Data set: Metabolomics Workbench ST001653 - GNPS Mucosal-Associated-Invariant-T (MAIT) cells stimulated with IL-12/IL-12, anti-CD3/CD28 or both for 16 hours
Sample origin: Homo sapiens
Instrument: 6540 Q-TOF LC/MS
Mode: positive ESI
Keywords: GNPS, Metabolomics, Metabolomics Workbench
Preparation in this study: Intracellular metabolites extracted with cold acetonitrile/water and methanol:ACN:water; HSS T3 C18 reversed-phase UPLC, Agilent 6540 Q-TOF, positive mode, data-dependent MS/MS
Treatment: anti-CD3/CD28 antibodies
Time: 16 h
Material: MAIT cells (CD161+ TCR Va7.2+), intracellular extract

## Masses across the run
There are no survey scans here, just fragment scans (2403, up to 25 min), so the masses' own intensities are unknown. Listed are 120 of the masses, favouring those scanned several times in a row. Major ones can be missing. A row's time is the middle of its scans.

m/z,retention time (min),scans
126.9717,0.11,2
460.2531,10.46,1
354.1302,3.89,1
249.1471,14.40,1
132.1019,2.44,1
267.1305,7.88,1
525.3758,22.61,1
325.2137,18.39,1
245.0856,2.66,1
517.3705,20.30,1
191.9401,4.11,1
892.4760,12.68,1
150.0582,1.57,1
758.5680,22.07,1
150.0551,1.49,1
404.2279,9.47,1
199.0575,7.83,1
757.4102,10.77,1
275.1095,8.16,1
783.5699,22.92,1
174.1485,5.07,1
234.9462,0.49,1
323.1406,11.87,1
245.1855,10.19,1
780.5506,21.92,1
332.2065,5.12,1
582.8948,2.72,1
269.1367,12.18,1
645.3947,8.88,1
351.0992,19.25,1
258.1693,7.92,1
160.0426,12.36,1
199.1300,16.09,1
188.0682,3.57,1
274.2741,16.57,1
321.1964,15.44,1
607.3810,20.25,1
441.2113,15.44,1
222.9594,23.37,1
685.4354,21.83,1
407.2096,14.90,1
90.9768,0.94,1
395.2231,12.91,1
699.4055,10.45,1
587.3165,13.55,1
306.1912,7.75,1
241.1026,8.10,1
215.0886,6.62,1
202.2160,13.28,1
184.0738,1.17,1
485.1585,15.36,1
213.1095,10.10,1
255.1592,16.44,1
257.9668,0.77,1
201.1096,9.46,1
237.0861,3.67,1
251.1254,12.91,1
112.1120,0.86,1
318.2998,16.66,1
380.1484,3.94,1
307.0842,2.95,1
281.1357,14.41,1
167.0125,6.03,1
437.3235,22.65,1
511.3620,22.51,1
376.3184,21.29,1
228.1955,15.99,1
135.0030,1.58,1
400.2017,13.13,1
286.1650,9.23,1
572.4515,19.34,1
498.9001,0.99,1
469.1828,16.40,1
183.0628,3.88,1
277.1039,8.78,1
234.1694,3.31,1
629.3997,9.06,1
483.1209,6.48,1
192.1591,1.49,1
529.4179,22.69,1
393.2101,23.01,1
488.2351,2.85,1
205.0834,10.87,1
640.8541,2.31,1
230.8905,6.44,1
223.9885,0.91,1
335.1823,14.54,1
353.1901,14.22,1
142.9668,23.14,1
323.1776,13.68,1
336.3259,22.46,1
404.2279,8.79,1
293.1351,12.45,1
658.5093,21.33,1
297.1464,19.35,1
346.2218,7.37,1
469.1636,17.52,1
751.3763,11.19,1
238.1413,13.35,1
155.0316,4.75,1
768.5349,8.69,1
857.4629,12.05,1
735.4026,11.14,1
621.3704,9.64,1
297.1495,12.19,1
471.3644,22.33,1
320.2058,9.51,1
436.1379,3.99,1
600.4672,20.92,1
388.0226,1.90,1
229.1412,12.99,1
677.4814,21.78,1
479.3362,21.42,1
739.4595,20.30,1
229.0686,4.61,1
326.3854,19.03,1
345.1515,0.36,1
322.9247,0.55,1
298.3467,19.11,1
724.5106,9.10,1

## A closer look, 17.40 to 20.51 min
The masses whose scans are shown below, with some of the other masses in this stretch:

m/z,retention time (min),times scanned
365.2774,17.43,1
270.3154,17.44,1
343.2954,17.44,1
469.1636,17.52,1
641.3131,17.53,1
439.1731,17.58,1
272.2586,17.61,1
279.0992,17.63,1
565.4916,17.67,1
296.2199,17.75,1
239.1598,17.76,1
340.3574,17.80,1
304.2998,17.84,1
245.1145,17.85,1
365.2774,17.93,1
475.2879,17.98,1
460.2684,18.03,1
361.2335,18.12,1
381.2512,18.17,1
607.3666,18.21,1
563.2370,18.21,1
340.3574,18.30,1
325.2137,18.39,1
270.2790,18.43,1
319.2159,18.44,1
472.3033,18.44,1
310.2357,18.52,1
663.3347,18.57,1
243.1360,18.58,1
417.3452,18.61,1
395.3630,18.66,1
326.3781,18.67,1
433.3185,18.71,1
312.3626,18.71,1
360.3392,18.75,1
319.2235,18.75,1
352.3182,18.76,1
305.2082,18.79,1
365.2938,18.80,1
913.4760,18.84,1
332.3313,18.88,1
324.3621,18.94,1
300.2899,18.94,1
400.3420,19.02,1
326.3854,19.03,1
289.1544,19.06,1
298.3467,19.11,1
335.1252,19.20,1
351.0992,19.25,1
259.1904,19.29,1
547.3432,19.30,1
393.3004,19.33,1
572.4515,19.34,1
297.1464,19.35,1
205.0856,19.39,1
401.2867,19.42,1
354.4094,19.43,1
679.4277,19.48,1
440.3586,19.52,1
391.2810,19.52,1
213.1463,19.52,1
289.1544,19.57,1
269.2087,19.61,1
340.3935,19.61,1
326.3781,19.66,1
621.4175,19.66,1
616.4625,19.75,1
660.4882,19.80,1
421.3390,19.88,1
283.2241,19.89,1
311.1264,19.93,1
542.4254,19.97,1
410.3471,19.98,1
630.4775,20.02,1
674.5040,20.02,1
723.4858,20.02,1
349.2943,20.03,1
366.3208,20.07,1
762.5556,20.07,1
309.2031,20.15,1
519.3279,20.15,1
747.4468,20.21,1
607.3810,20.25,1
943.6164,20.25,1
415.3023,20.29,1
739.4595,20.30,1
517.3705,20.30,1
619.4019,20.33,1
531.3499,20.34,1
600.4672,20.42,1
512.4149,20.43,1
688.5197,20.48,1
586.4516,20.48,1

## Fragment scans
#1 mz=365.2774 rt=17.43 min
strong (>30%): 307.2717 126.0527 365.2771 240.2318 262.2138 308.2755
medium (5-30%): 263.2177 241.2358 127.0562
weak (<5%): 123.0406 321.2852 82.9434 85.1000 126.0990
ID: Lauramidopropyl betaine, CCCCCCCCCCCC(=O)NCCC[N+](C)(C)CC(=O)[O-] or a close isomer (C19H38N2O3, [M+Na]+). Estimated probability 0.91. Class: Carboxylic acids and derivatives.
Peak formulas, by exact mass:
  126.0527 C4H9NNaO2+
  240.2318 C15H30NO+ loss of C4H8NNaO2
  262.2138 C15H29NNaO+ loss of C4H9NO2
  307.2717 C17H36N2NaO+ loss of C2H2O2
  365.2771 C19H38N2NaO3+ (precursor)

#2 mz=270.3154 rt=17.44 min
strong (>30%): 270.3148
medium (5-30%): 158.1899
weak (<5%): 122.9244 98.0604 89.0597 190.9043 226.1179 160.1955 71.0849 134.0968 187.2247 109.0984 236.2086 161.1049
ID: Ion formula C18H40N+; adduct and structure open. Estimated probability 0.97. Class: Organonitrogen compounds.
Peak formulas, by exact mass:
  71.0849 C5H11+ loss of C13H29N
  158.1899 C10H24N+ loss of C8H16
  270.3148 C18H40N+ (precursor)

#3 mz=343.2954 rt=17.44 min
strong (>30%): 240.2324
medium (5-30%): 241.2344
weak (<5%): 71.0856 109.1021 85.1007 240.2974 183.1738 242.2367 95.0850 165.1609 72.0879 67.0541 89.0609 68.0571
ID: Appears at about the same time as scan 1, and together they fit one molecule, C19H38N2O3, as [M+Na]+ there and [M+H]+ here. Without that clue: Putatively Lauramidopropyl betaine (C19H39N2O3, [M]+): CCCCCCCCCCCC(=O)NCCC[N+](C)(C)CC(=O)O The spectrum does not place double bonds or branches. Class: Carboxylic acids and derivatives.
Peak formulas, by exact mass:
  67.0541 C5H7+
  71.0856 C5H11+
  85.1007 C6H13+
  95.0850 C7H11+
  109.1021 C8H13+
  240.2324 C15H30NO+ loss of C4H9NO2

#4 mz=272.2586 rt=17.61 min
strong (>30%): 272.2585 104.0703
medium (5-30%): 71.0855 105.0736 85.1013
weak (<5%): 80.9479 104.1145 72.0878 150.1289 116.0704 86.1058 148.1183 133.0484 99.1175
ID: Ion formula C16H34NO2+; adduct and structure open. Estimated probability 1.00.
Peak formulas, by exact mass:
  71.0855 C5H11+
  85.1013 C6H13+ loss of C10H21NO2
  104.0703 C4H10NO2+ loss of C12H24
  272.2585 C16H34NO2+ (precursor)

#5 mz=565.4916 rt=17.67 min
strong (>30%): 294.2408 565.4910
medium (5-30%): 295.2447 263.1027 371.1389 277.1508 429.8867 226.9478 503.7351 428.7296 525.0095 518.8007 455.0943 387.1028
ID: Ion formula C32H66N2NaO4+; adduct and structure open. Another ion of the same compound would help confirm this. Estimated probability 0.97.
Peak formulas, by exact mass:
  294.2408 C16H33NNaO2+
  565.4910 C32H66N2NaO4+ (precursor)

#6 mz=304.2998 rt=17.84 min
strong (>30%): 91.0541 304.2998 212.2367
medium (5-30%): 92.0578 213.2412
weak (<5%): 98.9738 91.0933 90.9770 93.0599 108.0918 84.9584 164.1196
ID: Benzododecinium, CCCCCCCCCCCC[N+](C)(C)Cc1ccccc1 or a close isomer (C21H38N, [M]+). Estimated probability 0.92. Class: Benzene and substituted derivatives.
Peak formulas, by exact mass:
  91.0541 C7H7+
  212.2367 C14H30N+ loss of C7H8
  304.2998 C21H38N+ (precursor)

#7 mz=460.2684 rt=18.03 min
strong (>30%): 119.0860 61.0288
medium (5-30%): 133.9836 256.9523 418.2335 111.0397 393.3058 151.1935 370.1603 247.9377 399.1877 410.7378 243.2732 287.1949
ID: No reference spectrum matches. No formula scored well. By mass alone: 119.0860 C9H11+, 61.0288 C2H5O2+.

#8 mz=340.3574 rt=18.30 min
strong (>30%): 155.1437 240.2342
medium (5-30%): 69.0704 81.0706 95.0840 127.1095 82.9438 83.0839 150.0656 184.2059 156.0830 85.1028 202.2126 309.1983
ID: Tentative composition C22H46NO+. Estimated probability 0.81.
Peak formulas, by exact mass:
  69.0704 C5H9+
  81.0706 C6H9+
  155.1437 C10H19O+ loss of C12H27N
  184.2059 C12H26N+ loss of C10H20O
Ranked candidates for C22H45NO [M+H]+:
  Docosanamide, CCCCCCCCCCCCCCCCCCCCCC(N)=O, p=0.13
  something else, p=0.87

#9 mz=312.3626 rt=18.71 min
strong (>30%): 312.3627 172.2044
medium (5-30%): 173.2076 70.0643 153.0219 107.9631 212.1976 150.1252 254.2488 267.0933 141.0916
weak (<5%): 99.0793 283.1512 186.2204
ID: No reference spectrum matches. No formula scored well. By mass alone: 70.0643 C4H8N+.

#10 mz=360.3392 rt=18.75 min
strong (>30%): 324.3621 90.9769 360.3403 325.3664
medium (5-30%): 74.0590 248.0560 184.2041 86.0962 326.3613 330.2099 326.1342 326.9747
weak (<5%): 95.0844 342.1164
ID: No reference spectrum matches. No formula scored well. Mass differences fit HCl to 324.3621. By mass alone: 86.0962 C5H12N+.

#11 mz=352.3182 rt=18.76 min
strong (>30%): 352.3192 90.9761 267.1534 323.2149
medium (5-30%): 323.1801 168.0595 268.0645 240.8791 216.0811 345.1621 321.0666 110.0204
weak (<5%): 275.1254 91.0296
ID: Tentative composition C20H43NNaO2+. Another ion of the same compound would help confirm this. Some main peaks are unassigned, so the spectrum may be mixed.

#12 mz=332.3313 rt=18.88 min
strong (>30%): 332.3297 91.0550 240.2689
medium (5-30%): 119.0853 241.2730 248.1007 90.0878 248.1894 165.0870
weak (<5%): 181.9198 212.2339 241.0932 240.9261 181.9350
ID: Benzyl-dimethyl-tetradecylammonium, CCCCCCCCCCCCCC[N+](C)(C)Cc1ccccc1 or a close isomer (C23H42N, [M]+). Estimated probability 0.94. Class: Benzene and substituted derivatives.
Peak formulas, by exact mass:
  91.0550 C7H7+
  119.0853 C9H11+
  240.2689 C16H34N+ loss of C7H8
  332.3297 C23H42N+ (precursor)

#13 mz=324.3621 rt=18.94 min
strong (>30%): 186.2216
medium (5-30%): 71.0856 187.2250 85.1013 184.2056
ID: Ion formula C22H46N+; adduct and structure open. Estimated probability 1.00. Class: Organonitrogen compounds.
Peak formulas, by exact mass:
  71.0856 C5H11+
  85.1013 C6H13+
  184.2056 C12H26N+ loss of C10H20
  186.2216 C12H28N+ loss of C10H18

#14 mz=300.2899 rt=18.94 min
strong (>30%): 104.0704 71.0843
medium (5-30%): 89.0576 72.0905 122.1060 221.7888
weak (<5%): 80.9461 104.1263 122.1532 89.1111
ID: Ion formula C18H38NO2+; adduct and structure open. Estimated probability 0.95.
Peak formulas, by exact mass:
  104.0704 C4H10NO2+ loss of C14H28
Ranked candidates:
  laurcetium, CCCCCCCCCCCC[N+](C)(C)CC(=O)OCC as [M]+, p=0.16
  tetradecyl 4-aminobutanoate, CCCCCCCCCCCCCCOC(=O)CCCN as [M+H]+, p=0.12
  carboxymethyl-dimethyl-tetradecylazanium, CCCCCCCCCCCCCC[N+](C)(C)CC(=O)O as [M]+, p=0.12
  something else, p=0.60

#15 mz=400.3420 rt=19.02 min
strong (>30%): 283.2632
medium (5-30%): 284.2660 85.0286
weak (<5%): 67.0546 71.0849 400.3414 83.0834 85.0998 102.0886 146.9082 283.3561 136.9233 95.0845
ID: Ion formula C23H46NO4+; adduct and structure open. Estimated probability 0.97.
Peak formulas, by exact mass:
  85.0286 C4H5O2+
  283.2632 C18H35O2+ loss of C5H11NO2
  400.3414 C23H46NO4+ (precursor)

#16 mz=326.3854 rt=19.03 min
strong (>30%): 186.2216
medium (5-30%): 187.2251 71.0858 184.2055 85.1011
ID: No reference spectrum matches. No formula scored well. By mass alone: 85.1011 C6H13+, 71.0858 C5H11+.

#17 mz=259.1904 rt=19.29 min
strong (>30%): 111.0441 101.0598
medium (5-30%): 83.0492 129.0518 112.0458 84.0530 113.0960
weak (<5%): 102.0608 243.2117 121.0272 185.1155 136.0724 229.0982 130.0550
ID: C14H27O4+; most likely C14H26O4 as [M+H]+. No structure assigned. Estimated probability 0.98. Class: Fatty Acyls.
Peak formulas, by exact mass:
  83.0492 C5H7O+ loss of C9H20O3
  101.0598 C5H9O2+ loss of C9H18O2
  111.0441 C6H7O2+
  113.0960 C7H13O+ loss of C7H14O3
Ranked candidates for C14H26O4 [M+H]+:
  Diisobutyl adipate, CC(C)COC(=O)CCCCC(=O)OCC(C)C, p=0.25
  dibutyladipate, CCCCOC(=O)CCCCC(=O)OCCCC, p=0.14
  something else, p=0.61

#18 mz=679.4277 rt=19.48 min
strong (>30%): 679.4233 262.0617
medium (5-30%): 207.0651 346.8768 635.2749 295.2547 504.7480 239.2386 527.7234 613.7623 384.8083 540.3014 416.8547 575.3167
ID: Tentative composition C32H64NaO13+. Another ion of the same compound would help confirm this.

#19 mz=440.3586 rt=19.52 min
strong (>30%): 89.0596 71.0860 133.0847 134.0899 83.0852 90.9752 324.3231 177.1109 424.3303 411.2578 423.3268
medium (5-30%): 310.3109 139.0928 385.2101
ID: Tentative composition C22H50NO7+.

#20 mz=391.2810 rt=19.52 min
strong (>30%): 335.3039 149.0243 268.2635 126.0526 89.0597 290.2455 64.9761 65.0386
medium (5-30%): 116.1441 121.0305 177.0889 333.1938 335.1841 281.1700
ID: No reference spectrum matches. No formula scored well. By mass alone: 116.1441 C7H18N+, 89.0597 C4H9O2+, 65.0386 C5H5+.

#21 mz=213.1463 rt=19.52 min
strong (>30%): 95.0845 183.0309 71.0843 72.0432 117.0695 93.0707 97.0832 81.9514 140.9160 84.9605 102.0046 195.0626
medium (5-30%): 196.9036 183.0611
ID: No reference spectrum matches. No formula scored well.

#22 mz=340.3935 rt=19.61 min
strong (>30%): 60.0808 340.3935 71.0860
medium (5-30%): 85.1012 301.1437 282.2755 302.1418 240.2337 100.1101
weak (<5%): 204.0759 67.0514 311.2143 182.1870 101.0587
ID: Ion formula C23H50N+; adduct and structure open. Estimated probability 0.94.
Peak formulas, by exact mass:
  60.0808 C3H10N+
  71.0860 C5H11+
  85.1012 C6H13+
  340.3935 C23H50N+ (precursor)

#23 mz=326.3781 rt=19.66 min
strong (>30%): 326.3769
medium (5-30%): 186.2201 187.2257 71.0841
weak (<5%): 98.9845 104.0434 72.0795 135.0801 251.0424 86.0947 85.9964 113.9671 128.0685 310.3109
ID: Tentative composition C22H48N+.

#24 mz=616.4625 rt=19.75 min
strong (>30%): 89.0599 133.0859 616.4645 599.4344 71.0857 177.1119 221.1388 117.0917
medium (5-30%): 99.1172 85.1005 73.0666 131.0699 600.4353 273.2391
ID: C30H66NO11+; most likely C30H62O11 as [M+NH4]+. No structure assigned. Estimated probability 0.93. Class: Organooxygen compounds.
Peak formulas, by exact mass:
  71.0857 C5H11+
  85.1005 C6H13+
  89.0599 C4H9O2+
  99.1172 C7H15+
  117.0917 C6H13O2+
  131.0699 C6H11O3+
  133.0859 C6H13O3+
  177.1119 C8H17O4+
  221.1388 C10H21O5+
  599.4344 C30H63O11+ loss of NH3
  616.4645 C30H66NO11+ (precursor)
Ranked candidates for C30H62O11 [M+NH4]+:
  CCCCCCCCCCOCCOCCOCCOCCOCCOCCOCCOCCOCCOCCO, p=0.46
  something else, p=0.54

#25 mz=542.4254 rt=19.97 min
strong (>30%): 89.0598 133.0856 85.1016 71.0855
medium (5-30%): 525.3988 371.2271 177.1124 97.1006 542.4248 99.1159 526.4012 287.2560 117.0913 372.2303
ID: Ion formula C27H60NO9+; adduct and structure open. Estimated probability 1.00. Class: Organooxygen compounds.
Peak formulas, by exact mass:
  71.0855 C5H11+
  85.1016 C6H13+
  89.0598 C4H9O2+
  97.1006 C7H13+
  99.1159 C7H15+
  117.0913 C6H13O2+
  133.0856 C6H13O3+
  177.1124 C8H17O4+
  371.2271 C16H35O9+ loss of C11H25N
  525.3988 C27H57O9+ loss of NH3
  542.4248 C27H60NO9+ (precursor)

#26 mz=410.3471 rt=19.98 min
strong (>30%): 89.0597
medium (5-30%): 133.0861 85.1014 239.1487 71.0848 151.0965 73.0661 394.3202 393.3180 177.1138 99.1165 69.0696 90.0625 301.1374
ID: C21H48NO6+; most likely C21H44O6 as [M+NH4]+. No structure assigned. Estimated probability 0.95. Class: Organooxygen compounds.
Peak formulas, by exact mass:
  69.0696 C5H9+
  71.0848 C5H11+
  85.1014 C6H13+
  99.1165 C7H15+
  151.0965 C6H15O4+
  239.1487 C10H23O6+ loss of C11H25N
Ranked candidates for C21H44O6 [M+NH4]+:
  2-[2-[2-[2-(2-undecoxyethoxy)ethoxy]ethoxy]ethoxy]ethanol, CCCCCCCCCCCOCCOCCOCCOCCOCCO, p=0.44
  CCCCCCCC(C)CCOCCOCCOCCOCCOCCO, p=0.07
  CCCCCCC(C)CCCOCCOCCOCCOCCOCCO, p=0.05
  CCCCCCCCC(C)COCCOCCOCCOCCOCCO, p=0.05
  CC(C)CCCCCCCCOCCOCCOCCOCCOCCO, p=0.04
  something else, p=0.35

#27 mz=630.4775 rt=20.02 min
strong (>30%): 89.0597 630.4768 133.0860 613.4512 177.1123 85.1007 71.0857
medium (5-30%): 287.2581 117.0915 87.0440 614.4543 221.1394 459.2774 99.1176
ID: C31H68NO11+; most likely C31H64O11 as [M+NH4]+. No structure assigned. Estimated probability 0.92. Class: Organooxygen compounds.
Peak formulas, by exact mass:
  71.0857 C5H11+
  85.1007 C6H13+
  87.0440 C4H7O2+
  89.0597 C4H9O2+
  99.1176 C7H15+
  117.0915 C6H13O2+
  133.0860 C6H13O3+
  177.1123 C8H17O4+
  221.1394 C10H21O5+
  287.2581 C17H35O3+
  459.2774 C20H43O11+ loss of C11H25N
  613.4512 C31H65O11+ loss of NH3
  630.4768 C31H68NO11+ (precursor)
Ranked candidates for C31H64O11 [M+NH4]+:
  CCCCCCCCCCCOCCOCCOCCOCCOCCOCCOCCOCCOCCOCCO, p=0.48
  something else, p=0.52

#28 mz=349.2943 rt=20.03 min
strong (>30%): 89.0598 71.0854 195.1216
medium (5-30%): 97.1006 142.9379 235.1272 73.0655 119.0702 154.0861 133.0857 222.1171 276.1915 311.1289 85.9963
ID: C19H41O5+; most likely C19H40O5 as [M+H]+. No structure assigned. Estimated probability 0.95.
Peak formulas, by exact mass:
  71.0854 C5H11+
  73.0655 C4H9O+
  97.1006 C7H13+
  119.0702 C5H11O3+
  195.1216 C8H19O5+ loss of C11H22
Ranked candidates for C19H40O5 [M+H]+:
  2-[2-[2-(2-undecoxyethoxy)ethoxy]ethoxy]ethanol, CCCCCCCCCCCOCCOCCOCCOCCO, p=0.46
  2-[2-[2-[2-(3-methyldecoxy)ethoxy]ethoxy]ethoxy]ethanol, CCCCCCCC(C)CCOCCOCCOCCOCCO, p=0.06
  2-[2-[2-[2-(7-ethylnonoxy)ethoxy]ethoxy]ethoxy]ethanol, CCC(CC)CCCCCCOCCOCCOCCOCCO, p=0.04
  2-[2-[2-[2-(8-methyldecoxy)ethoxy]ethoxy]ethoxy]ethanol, CCC(C)CCCCCCCOCCOCCOCCOCCO, p=0.04
  2-[2-[2-[2-(2-ethylnonoxy)ethoxy]ethoxy]ethoxy]ethanol, CCCCCCCC(CC)COCCOCCOCCOCCO, p=0.04
  something else, p=0.36

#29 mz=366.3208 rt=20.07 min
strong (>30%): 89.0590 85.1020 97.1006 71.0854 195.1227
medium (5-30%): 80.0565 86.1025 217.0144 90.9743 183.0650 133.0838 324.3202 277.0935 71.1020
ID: Appears at about the same time as scan 28, and together they fit one molecule, C19H40O5, as [M+H]+ there and [M+NH4]+ here. That would make the ion C19H44NO5+.
Peak formulas, by exact mass:
  71.0854 C5H11+
  85.1020 C6H13+
  97.1006 C7H13+
  195.1227 C8H19O5+ loss of C11H25N
Ranked candidates for C19H40O5 [M+NH4]+:
  2-[2-[2-(2-undecoxyethoxy)ethoxy]ethoxy]ethanol, CCCCCCCCCCCOCCOCCOCCOCCO, p=0.38
  2-[2-[2-[2-(3-methyldecoxy)ethoxy]ethoxy]ethoxy]ethanol, CCCCCCCC(C)CCOCCOCCOCCOCCO, p=0.04
  something else, p=0.58

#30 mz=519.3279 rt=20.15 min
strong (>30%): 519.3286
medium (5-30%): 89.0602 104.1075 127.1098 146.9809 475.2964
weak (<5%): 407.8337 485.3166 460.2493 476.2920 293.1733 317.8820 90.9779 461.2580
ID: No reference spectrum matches. No formula scored well. By mass alone: 104.1075 C5H14NO+, 89.0602 C4H9O2+.

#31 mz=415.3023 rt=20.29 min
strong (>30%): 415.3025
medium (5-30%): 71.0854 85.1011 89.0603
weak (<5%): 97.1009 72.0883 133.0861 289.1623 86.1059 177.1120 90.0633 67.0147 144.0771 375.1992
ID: C21H44NaO6+; most likely C21H44O6 as [M+Na]+. No structure assigned. Estimated probability 0.74.
Peak formulas, by exact mass:
  67.0147 C2H4NaO+
  71.0854 C5H11+
  85.1011 C6H13+
  97.1009 C7H13+
  289.1623 C12H26NaO6+ loss of C9H18
  415.3025 C21H44NaO6+ (precursor)
Ranked candidates for C21H44O6 [M+Na]+:
  2-[2-[2-[2-(2-undecoxyethoxy)ethoxy]ethoxy]ethoxy]ethanol, CCCCCCCCCCCOCCOCCOCCOCCOCCO, p=0.46
  something else, p=0.54

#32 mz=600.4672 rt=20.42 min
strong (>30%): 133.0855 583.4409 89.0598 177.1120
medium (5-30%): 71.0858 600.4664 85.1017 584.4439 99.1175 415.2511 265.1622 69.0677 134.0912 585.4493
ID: C30H62O10, [M+NH4]+: Polidocanol or an isomer (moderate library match). OCCOCCOCCOCCOCCOCCOCCOCCOCCOCCCCCCCCCCCC The spectrum does not place double bonds or branches.
Peak formulas, by exact mass:
  71.0858 C5H11+
  85.1017 C6H13+
  89.0598 C4H9O2+
  99.1175 C7H15+
  133.0855 C6H13O3+
  177.1120 C8H17O4+
  583.4409 C30H63O10+ loss of NH3
  600.4664 C30H66NO10+ (precursor)

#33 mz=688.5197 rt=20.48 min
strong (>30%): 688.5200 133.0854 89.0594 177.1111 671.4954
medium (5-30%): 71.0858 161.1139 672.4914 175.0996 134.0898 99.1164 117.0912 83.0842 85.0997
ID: Ion formula C34H74NO12+; adduct and structure open. Estimated probability 0.95. Class: Organooxygen compounds.
Peak formulas, by exact mass:
  71.0858 C5H11+
  89.0594 C4H9O2+
  99.1164 C7H15+
  117.0912 C6H13O2+
  133.0854 C6H13O3+
  175.0996 C11H13NO+•
  671.4954 C34H71O12+ loss of NH3
  672.4914 C33H70NO12+ loss of CH4
  688.5200 C34H74NO12+ (precursor)

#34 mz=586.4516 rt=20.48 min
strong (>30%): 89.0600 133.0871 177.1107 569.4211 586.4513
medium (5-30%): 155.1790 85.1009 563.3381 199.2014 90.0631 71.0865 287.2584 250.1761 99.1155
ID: C29H64NO10+; most likely C29H60O10 as [M+NH4]+. No structure assigned.

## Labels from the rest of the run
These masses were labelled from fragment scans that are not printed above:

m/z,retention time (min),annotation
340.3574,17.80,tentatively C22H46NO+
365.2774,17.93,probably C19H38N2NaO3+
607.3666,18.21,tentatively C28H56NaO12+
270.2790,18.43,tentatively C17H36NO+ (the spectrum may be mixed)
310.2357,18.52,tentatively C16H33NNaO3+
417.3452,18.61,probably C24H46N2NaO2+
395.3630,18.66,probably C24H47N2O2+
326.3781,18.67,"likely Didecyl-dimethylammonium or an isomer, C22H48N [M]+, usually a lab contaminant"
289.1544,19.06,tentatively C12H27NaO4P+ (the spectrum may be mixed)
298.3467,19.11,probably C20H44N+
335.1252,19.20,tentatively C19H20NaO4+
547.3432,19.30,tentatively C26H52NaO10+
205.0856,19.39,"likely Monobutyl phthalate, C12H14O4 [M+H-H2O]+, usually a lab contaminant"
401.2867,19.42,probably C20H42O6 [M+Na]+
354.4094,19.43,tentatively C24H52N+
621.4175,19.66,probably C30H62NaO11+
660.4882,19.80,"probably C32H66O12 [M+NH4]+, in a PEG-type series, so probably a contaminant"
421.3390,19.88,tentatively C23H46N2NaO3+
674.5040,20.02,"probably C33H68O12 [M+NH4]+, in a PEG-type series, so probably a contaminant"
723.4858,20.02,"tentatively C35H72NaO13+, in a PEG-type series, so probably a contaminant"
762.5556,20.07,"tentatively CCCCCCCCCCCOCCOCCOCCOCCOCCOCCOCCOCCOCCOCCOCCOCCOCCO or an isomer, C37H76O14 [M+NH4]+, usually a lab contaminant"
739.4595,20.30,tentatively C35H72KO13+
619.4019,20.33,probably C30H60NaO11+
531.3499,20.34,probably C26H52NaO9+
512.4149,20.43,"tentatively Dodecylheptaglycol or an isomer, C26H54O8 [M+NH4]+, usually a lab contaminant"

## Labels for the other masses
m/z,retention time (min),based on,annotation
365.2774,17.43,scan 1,"Lauramidopropyl betaine or an isomer, C19H38N2O3 [M+Na]+, usually a lab contaminant"
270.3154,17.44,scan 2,C18H40N+
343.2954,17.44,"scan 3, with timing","putatively Lauramidopropyl betaine or an isomer, C19H39N2O3 [M]+, usually a lab contaminant, though it may just be [M+H]+ of the molecule that gives 365.2774 (Lauramidopropyl betaine or an isomer), usually a lab contaminant"
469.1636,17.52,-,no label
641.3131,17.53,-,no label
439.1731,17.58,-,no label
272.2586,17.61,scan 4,C16H34NO2+
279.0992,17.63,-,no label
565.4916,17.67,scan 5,probably C32H66N2NaO4+
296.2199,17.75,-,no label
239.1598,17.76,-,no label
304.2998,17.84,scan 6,"Benzododecinium or an isomer, C21H38N [M]+, usually a lab contaminant"
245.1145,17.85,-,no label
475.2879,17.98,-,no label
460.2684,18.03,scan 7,no label
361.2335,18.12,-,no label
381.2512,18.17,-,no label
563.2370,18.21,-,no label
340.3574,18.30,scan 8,tentatively C22H46NO+
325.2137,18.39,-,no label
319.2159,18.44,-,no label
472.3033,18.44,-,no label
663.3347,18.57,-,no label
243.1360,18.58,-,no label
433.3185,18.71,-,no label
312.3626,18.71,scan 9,no label
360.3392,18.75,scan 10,no label
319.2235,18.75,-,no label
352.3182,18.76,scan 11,tentatively C20H43NNaO2+ (the spectrum may be mixed)
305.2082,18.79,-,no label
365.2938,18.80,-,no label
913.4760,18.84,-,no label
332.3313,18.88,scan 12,"Benzyl-dimethyl-tetradecylammonium or an isomer, C23H42N [M]+, usually a lab contaminant"
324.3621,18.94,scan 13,C22H46N+
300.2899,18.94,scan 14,C18H38NO2+
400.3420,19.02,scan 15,C23H46NO4+
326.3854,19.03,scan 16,no label
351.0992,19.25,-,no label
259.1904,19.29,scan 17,probably C14H26O4 [M+H]+
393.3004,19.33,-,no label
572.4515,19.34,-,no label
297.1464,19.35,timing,probably [M+K]+ of the molecule that gives 259.1904 (C14H26O4)
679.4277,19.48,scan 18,tentatively C32H64NaO13+
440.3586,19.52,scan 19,"tentatively C22H50NO7+, in a PEG-type series, so probably a contaminant"
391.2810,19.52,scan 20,no label
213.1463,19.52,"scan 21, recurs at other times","no label (perhaps background, or a peak's tail)"
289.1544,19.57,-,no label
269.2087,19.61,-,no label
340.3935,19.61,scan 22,C23H50N+
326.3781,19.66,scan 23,tentatively C22H48N+
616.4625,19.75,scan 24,"probably C30H62O11 [M+NH4]+, in a PEG-type series, so probably a contaminant"
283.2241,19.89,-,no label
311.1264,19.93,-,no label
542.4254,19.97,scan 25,"C27H60NO9+, in a PEG-type series, so probably a contaminant"
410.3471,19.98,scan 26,"probably C21H44O6 [M+NH4]+, in a PEG-type series, so probably a contaminant"
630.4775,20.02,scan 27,"probably C31H64O11 [M+NH4]+, in a PEG-type series, so probably a contaminant"
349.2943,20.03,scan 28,probably C19H40O5 [M+H]+
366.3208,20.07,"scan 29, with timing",probably [M+NH4]+ of the molecule that gives 349.2943 (C19H40O5)
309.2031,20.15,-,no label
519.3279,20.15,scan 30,no label
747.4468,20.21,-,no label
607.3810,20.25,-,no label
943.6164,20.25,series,"probably an ethoxylated polymer, in a series with steps of C2H4O"
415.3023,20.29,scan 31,probably C21H44O6 [M+Na]+
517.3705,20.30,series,"probably an ethoxylated polymer, in a series with steps of C2H4O"
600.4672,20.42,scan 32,"tentatively Polidocanol or an isomer, C30H62O10 [M+NH4]+, usually a lab contaminant"
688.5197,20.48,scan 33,"C34H74NO12+, in a PEG-type series, so probably a contaminant"
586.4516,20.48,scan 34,"probably C29H60O10 [M+NH4]+, in a PEG-type series, so probably a contaminant"

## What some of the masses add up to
- At 19.29 min, 2 masses probably come from one molecule, C14H26O4: 259.1904 [M+H]+ and 297.1464 [M+K]+.
- At 20.03 min, 2 masses probably come from one molecule, C19H40O5: 349.2943 [M+H]+ and 366.3208 [M+NH4]+.